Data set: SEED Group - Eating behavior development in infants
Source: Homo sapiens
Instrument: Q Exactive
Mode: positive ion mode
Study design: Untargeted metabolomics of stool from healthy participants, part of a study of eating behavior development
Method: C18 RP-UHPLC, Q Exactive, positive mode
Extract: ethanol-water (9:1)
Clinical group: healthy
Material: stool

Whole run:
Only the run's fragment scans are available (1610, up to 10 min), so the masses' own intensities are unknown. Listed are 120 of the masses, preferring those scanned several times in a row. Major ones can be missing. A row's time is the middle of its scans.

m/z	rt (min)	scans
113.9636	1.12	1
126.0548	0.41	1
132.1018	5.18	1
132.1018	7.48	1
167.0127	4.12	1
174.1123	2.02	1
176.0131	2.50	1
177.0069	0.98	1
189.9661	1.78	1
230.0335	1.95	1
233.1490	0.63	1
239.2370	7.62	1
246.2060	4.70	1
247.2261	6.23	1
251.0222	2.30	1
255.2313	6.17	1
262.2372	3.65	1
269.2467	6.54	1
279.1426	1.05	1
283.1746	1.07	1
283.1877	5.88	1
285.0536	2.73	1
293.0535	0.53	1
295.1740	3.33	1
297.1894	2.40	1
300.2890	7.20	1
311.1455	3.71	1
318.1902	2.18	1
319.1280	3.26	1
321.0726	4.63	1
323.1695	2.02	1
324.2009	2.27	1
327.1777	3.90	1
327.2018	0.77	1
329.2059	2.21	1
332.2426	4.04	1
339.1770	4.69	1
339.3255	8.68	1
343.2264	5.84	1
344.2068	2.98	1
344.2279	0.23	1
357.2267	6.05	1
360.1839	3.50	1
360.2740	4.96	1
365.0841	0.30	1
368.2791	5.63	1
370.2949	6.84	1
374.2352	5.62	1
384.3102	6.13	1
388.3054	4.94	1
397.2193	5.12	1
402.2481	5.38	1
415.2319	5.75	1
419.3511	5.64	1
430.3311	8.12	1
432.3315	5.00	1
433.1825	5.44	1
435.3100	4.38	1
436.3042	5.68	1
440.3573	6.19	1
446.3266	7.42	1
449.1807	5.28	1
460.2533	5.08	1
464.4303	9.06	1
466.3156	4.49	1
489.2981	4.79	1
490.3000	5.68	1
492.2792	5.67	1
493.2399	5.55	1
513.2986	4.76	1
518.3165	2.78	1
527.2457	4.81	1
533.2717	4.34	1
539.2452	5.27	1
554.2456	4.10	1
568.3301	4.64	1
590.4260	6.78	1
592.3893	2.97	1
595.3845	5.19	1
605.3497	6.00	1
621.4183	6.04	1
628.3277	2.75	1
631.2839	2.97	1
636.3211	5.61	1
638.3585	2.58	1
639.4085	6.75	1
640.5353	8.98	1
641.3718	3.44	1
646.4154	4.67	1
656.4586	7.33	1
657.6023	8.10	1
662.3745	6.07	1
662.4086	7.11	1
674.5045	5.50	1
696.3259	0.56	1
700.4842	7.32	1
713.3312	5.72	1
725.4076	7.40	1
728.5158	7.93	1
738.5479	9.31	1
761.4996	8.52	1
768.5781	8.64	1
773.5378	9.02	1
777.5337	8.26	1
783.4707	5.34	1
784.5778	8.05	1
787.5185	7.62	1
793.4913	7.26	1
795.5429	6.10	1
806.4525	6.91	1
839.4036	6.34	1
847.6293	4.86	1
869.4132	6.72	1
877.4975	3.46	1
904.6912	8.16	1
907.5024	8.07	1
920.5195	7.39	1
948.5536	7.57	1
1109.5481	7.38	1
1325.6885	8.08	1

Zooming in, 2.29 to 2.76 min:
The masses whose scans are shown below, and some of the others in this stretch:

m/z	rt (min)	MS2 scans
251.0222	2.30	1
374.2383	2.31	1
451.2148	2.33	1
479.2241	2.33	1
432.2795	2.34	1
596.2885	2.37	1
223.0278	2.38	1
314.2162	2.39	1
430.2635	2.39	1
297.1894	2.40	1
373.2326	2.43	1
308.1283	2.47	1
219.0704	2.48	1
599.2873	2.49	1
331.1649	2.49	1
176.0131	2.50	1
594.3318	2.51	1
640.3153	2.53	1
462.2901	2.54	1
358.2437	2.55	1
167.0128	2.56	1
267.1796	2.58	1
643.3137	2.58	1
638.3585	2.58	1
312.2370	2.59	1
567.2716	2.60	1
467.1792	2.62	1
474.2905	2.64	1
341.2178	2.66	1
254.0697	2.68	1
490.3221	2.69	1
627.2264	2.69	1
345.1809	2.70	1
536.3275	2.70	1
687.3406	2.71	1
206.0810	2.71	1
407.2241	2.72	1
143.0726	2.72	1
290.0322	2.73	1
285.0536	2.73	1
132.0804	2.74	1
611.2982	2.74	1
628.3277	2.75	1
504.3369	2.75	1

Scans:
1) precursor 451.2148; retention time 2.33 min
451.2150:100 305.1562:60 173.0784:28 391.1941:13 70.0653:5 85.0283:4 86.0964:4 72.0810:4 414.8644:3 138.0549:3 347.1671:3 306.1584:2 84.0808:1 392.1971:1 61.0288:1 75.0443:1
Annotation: C18H36NaO11+; most likely C18H36O11 as [M+Na]+. No structure assigned. (p = 0.78).
Peak assignments:
- 85.0283 C4H5O2+
- 173.0784 C6H14NaO4+
- 305.1562 C12H26NaO7+
- 347.1671 C14H28NaO8+
- 391.1941 C16H32NaO9+
- 451.2150 precursor

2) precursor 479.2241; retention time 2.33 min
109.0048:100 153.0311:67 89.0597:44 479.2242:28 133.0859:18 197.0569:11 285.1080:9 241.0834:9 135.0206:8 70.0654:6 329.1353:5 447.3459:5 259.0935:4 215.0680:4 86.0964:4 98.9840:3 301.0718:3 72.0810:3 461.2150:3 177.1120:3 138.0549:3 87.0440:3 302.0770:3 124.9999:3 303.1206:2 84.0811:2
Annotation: C18H40O12P+; most likely C18H39O12P as [M+H]+. No structure assigned. (p = 0.89).
Ranked candidates for C18H39O12P [M+H]+:
- O=P(O)(O)CCOCCOCCOCCOCCOCCOCCOCCOCCO (in silico) 0.16
- tris[2-[2-(2-hydroxyethoxy)ethoxy]ethyl] phosphite, OCCOCCOCCOP(OCCOCCOCCO)OCCOCCOCCO 0.10
- something else 0.74
Peak assignments:
- 89.0597 C4H9O2+
- 109.0048 C2H6O3P+
- 135.0206 C4H8O3P+
- 153.0311 C4H10O4P+
- 197.0569 C6H14O5P+
- 241.0834 C8H18O6P+
- 259.0935 C8H20O7P+
- 329.1353 C12H26O8P+
- 479.2242 precursor

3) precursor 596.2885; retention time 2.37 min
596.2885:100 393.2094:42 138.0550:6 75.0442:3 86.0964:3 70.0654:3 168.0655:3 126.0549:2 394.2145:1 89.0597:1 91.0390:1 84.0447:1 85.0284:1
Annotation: Losses from the precursor: C8H13NO5 to 393.2094. Small ions: 168.0655 C8H10NO3+, 138.0550 C7H8NO2+, 126.0549 C6H8NO2+, 86.0964 C5H12N+, 75.0442 C3H7O2+, 70.0654 C4H8N+.

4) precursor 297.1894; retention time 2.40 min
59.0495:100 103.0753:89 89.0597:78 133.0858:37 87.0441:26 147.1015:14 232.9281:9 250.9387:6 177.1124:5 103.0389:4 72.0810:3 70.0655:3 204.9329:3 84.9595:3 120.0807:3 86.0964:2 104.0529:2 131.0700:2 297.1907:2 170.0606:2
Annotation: Likely hexaethylene glycol monomethyl ether, COCCOCCOCCOCCOCCOCCO (C13H28O7, [M+H]+). (p = 0.72).
Ranked candidates for C13H28O7 [M+H]+:
- hexaethylene glycol monomethyl ether, COCCOCCOCCOCCOCCOCCO 0.72
- something else 0.28
Peak assignments:
- 59.0495 C3H7O+
- 87.0441 C4H7O2+
- 89.0597 C4H9O2+
- 103.0389 C4H7O3+
- 103.0753 C5H11O2+
- 147.1015 C7H15O3+
- 177.1124 C8H17O4+
- 297.1907 precursor

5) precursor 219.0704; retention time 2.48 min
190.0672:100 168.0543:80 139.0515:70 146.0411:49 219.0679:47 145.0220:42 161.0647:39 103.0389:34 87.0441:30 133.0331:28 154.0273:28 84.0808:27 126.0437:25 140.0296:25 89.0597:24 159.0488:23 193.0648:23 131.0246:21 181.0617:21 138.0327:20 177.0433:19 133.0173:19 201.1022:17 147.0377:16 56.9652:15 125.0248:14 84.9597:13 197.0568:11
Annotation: Losses from the precursor: C2H4O2 to 159.0488. Small ions: 103.0389 C4H7O3+, 89.0597 C4H9O2+, 87.0441 C4H7O2+.

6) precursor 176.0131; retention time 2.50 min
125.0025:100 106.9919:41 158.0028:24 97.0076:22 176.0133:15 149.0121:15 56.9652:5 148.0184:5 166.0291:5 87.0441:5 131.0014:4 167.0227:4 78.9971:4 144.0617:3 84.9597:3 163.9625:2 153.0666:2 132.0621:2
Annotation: Likely calcium adduct ion: CaC6H6N3O+. (p = 0.83)

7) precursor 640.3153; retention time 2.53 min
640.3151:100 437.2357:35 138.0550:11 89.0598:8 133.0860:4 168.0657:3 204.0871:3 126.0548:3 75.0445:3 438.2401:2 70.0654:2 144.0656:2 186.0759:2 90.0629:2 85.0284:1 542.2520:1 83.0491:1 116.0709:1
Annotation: C26H51NNaO15+; most likely C26H51NO15 as [M+Na]+. No structure assigned. Another ion of the same compound would help confirm this. (p = 0.71).
Peak assignments:
- 70.0654 C4H8N+
- 75.0445 C3H7O2+
- 85.0284 C4H5O2+
- 89.0598 C4H9O2+
- 126.0548 C6H8NO2+
- 138.0550 C7H8NO2+
- 144.0656 C6H10NO3+
- 168.0657 C8H10NO3+
- 186.0759 C8H12NO4+
- 204.0871 C8H14NO5+
- 437.2357 C18H38NaO10+
- 640.3151 precursor

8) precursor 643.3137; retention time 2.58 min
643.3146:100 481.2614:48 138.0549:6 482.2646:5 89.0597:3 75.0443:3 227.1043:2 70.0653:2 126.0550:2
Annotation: Tentative composition C26H52NaO16+. A better scan would help confirm this. (p = 0.69).
Peak assignments:
- 75.0443 C3H7O2+
- 89.0597 C4H9O2+
- 481.2614 C20H42NaO11+
- 643.3146 precursor

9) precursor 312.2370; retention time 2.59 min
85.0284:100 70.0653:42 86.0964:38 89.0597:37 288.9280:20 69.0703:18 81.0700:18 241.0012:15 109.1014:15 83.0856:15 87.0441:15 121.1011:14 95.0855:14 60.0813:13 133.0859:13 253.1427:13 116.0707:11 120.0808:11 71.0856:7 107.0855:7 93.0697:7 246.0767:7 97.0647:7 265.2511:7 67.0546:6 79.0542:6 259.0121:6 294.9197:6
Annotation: Tentative composition C14H34NO6+. The call may need more than this one scan. (p = 0.58).
Peak assignments:
- 67.0546 C5H7+
- 69.0703 C5H9+
- 71.0856 C5H11+
- 79.0542 C6H7+
- 81.0700 C6H9+
- 83.0856 C6H11+
- 85.0284 C4H5O2+
- 87.0441 C4H7O2+
- 89.0597 C4H9O2+
- 93.0697 C7H9+
- 95.0855 C7H11+
- 97.0647 C6H9O+
- 107.0855 C8H11+
- 109.1014 C8H13+

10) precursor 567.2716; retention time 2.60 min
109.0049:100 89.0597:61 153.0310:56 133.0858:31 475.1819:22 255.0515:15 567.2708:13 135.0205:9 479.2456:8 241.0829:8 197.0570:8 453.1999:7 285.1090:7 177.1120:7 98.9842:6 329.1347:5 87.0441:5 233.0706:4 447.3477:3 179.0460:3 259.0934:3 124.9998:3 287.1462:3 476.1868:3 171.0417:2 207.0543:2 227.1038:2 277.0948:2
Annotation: Small ions: 89.0597 C4H9O2+.

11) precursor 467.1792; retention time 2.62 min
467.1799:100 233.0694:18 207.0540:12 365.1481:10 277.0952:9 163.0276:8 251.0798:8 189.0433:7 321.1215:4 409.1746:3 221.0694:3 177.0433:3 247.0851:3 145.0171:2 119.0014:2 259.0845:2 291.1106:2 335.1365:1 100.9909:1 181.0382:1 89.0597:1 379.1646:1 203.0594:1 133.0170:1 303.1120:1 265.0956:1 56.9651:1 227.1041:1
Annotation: Losses from the precursor: C6H10O4 to 321.1215. Small ions: 89.0597 C4H9O2+.

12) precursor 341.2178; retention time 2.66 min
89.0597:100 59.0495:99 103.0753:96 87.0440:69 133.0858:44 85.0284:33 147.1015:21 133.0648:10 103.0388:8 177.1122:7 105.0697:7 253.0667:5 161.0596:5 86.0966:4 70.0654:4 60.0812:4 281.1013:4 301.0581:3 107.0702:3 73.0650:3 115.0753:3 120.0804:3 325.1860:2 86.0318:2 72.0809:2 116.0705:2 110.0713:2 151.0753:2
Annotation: Tentatively COCCOCCOCCOCCOCCOCCOCCO (C15H32O8, [M+H]+). (p = 0.63). Likely class: Organooxygen compounds.
Ranked candidates for C15H32O8 [M+H]+:
- COCCOCCOCCOCCOCCOCCOCCO 0.63
- something else 0.37
Peak assignments:
- 59.0495 C3H7O+
- 85.0284 C4H5O2+
- 87.0440 C4H7O2+
- 89.0597 C4H9O2+
- 103.0388 C4H7O3+
- 103.0753 C5H11O2+
- 105.0697 C8H9+
- 133.0648 C9H9O+
- 147.1015 C7H15O3+
- 161.0596 C10H9O2+
- 177.1122 C8H17O4+

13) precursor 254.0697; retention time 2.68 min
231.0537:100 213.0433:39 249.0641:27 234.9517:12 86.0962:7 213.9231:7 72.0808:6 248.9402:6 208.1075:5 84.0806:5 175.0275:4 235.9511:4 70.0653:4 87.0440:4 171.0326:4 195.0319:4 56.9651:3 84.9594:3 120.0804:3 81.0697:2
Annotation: Likely metal adduct ion. (p = 0.73)

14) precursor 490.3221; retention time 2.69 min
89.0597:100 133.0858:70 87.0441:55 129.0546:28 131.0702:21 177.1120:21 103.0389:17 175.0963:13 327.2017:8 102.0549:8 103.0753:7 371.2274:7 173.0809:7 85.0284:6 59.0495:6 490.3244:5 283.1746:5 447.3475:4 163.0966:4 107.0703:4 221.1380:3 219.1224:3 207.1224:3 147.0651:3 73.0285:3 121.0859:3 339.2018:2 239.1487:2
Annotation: Tentatively COCCOCCOCCOCCOCCOCCOCCOCCOCCOCCO (C21H44O11, [M+NH4]+). (p = 0.51).
Ranked candidates for C21H44O11 [M+NH4]+:
- COCCOCCOCCOCCOCCOCCOCCOCCOCCOCCO 0.51
- something else 0.49
Peak assignments:
- 59.0495 C3H7O+
- 85.0284 C4H5O2+
- 87.0441 C4H7O2+
- 89.0597 C4H9O2+
- 103.0389 C4H7O3+
- 103.0753 C5H11O2+
- 129.0546 C6H9O3+
- 131.0702 C6H11O3+
- 173.0809 C8H13O4+
- 175.0963 C8H15O4+
- 177.1120 C8H17O4+
- 283.1746 C12H27O7+
- 327.2017 C14H31O8+
- 371.2274 C16H35O9+
- 490.3244 precursor

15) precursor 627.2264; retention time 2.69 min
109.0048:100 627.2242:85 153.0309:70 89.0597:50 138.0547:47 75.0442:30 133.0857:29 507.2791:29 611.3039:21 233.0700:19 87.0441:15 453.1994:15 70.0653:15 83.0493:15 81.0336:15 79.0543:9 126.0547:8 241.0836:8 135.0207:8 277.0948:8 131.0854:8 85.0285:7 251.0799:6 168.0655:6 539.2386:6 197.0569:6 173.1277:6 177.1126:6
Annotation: Small ions: 168.0655 C8H10NO3+, 131.0854 C10H11+, 89.0597 C4H9O2+, 87.0441 C4H7O2+, 85.0285 C4H5O2+, 83.0493 C5H7O+, 81.0336 C5H5O+, 79.0543 C6H7+, 75.0442 C3H7O2+, 70.0653 C4H8N+.

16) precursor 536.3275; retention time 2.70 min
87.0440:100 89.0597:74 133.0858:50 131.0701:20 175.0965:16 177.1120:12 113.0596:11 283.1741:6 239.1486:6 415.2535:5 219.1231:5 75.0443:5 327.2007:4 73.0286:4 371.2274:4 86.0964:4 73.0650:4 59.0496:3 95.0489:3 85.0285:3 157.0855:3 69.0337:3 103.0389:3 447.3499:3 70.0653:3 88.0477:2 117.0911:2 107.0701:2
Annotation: C22H50NO13+; most likely C22H46O13 as [M+NH4]+. No structure assigned. A better scan would help confirm this. (p = 0.77).
Peak assignments:
- 73.0286 C3H5O2+
- 75.0443 C3H7O2+
- 87.0440 C4H7O2+
- 89.0597 C4H9O2+
- 113.0596 C6H9O2+
- 131.0701 C6H11O3+
- 175.0965 C8H15O4+
- 177.1120 C8H17O4+
- 219.1231 C10H19O5+
- 239.1486 C10H23O6+
- 283.1741 C12H27O7+
- 327.2007 C14H31O8+
- 415.2535 C18H39O10+

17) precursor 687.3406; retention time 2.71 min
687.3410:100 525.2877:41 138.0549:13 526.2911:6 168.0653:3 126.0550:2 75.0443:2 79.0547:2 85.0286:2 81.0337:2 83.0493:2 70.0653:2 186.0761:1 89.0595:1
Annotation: C28H56NaO17+; most likely C28H56O17 as [M+Na]+. No structure assigned. A better scan would help confirm this. (p = 0.73).
Ranked candidates for C28H56O17 [M+Na]+:
- OCCOCCOCCOCCOCCOCCOCCOCCOCCOCCOCCOC1OC(CO)C(O)C(O)C1O (in silico) 0.13
- something else 0.87
Peak assignments:
- 75.0443 C3H7O2+
- 79.0547 C6H7+
- 81.0337 C5H5O+
- 83.0493 C5H7O+
- 85.0286 C4H5O2+
- 525.2877 C22H46NaO12+
- 687.3410 precursor

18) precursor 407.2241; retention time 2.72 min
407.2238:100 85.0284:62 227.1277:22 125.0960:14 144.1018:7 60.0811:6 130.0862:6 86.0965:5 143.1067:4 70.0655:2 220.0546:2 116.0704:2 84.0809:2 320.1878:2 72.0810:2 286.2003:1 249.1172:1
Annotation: Small ions: 144.1018 C7H14NO2+, 143.1067 C8H15O2+, 130.0862 C6H12NO2+, 125.0960 C8H13O+, 86.0965 C5H12N+, 85.0284 C4H5O2+, 60.0811 C3H10N+.

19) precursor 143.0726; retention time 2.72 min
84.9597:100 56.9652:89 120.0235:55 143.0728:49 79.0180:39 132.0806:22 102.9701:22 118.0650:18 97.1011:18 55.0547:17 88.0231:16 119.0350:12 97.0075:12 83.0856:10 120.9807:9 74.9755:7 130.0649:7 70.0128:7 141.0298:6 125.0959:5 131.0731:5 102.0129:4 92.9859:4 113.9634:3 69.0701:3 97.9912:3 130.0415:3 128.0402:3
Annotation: Small ions: 130.0649 C9H8N+, 55.0547 C4H7+.

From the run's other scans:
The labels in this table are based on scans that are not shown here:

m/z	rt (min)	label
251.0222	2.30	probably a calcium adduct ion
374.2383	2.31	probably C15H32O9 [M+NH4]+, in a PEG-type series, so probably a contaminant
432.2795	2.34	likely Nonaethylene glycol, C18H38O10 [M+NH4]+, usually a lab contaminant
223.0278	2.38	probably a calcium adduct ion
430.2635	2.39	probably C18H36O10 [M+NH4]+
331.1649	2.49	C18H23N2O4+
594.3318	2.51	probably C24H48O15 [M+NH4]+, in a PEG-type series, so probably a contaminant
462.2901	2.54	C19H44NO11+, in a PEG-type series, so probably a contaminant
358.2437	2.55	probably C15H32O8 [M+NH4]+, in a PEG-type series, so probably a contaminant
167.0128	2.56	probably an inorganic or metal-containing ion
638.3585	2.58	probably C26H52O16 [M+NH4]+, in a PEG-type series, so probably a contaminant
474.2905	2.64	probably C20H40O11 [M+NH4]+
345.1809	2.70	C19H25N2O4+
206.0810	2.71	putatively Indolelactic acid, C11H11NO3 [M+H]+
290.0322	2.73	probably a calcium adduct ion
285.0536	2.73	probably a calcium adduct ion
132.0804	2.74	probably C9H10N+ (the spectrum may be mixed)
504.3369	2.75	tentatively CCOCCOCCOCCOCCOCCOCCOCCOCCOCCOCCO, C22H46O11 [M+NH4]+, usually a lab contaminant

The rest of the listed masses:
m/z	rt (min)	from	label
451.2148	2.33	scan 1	probably C18H36O11 [M+Na]+
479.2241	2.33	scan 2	probably C18H39O12P [M+H]+
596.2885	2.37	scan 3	no label
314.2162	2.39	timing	probably [M+NH4]+ of the molecule that gives 297.1894 (likely hexaethylene glycol monomethyl ether), usually a lab contaminant
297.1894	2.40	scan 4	likely hexaethylene glycol monomethyl ether, C13H28O7 [M+H]+, usually a lab contaminant
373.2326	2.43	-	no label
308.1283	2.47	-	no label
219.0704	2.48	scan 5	no label
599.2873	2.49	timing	probably [M+Na]+ of the molecule that gives 594.3318 (C24H48O15), in a PEG-type series, so probably a contaminant
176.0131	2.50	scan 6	probably a calcium adduct ion
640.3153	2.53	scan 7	probably C26H51NO15 [M+Na]+
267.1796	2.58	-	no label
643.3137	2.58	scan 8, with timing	probably [M+Na]+ of the molecule that gives 638.3585 (C26H52O16), in a PEG-type series, so probably a contaminant
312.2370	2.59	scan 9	tentatively C14H34NO6+
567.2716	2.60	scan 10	no label
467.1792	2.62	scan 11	no label
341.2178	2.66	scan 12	tentatively COCCOCCOCCOCCOCCOCCOCCO, C15H32O8 [M+H]+, usually a lab contaminant
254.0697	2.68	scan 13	probably a metal adduct ion
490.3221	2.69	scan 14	tentatively COCCOCCOCCOCCOCCOCCOCCOCCOCCOCCO, C21H44O11 [M+NH4]+, usually a lab contaminant
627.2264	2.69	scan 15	no label
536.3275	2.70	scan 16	probably C22H46O13 [M+NH4]+
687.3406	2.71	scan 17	probably C28H56O17 [M+Na]+, in a PEG-type series, so probably a contaminant
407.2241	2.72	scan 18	no label
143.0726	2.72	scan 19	no label
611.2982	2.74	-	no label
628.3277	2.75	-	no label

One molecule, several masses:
- At 2.40 min, 2 masses probably come from one molecule, likely hexaethylene glycol monomethyl ether (C13H28O7), usually a lab contaminant: 297.1894 [M+H]+ and 314.2162 [M+NH4]+.
- At 2.51 min, 2 masses probably come from one molecule, C24H48O15, in a PEG-type series, so probably a contaminant: 594.3318 [M+NH4]+ and 599.2873 [M+Na]+.
- At 2.58 min, 2 masses probably come from one molecule, C26H52O16, in a PEG-type series, so probably a contaminant: 638.3585 [M+NH4]+ and 643.3137 [M+Na]+.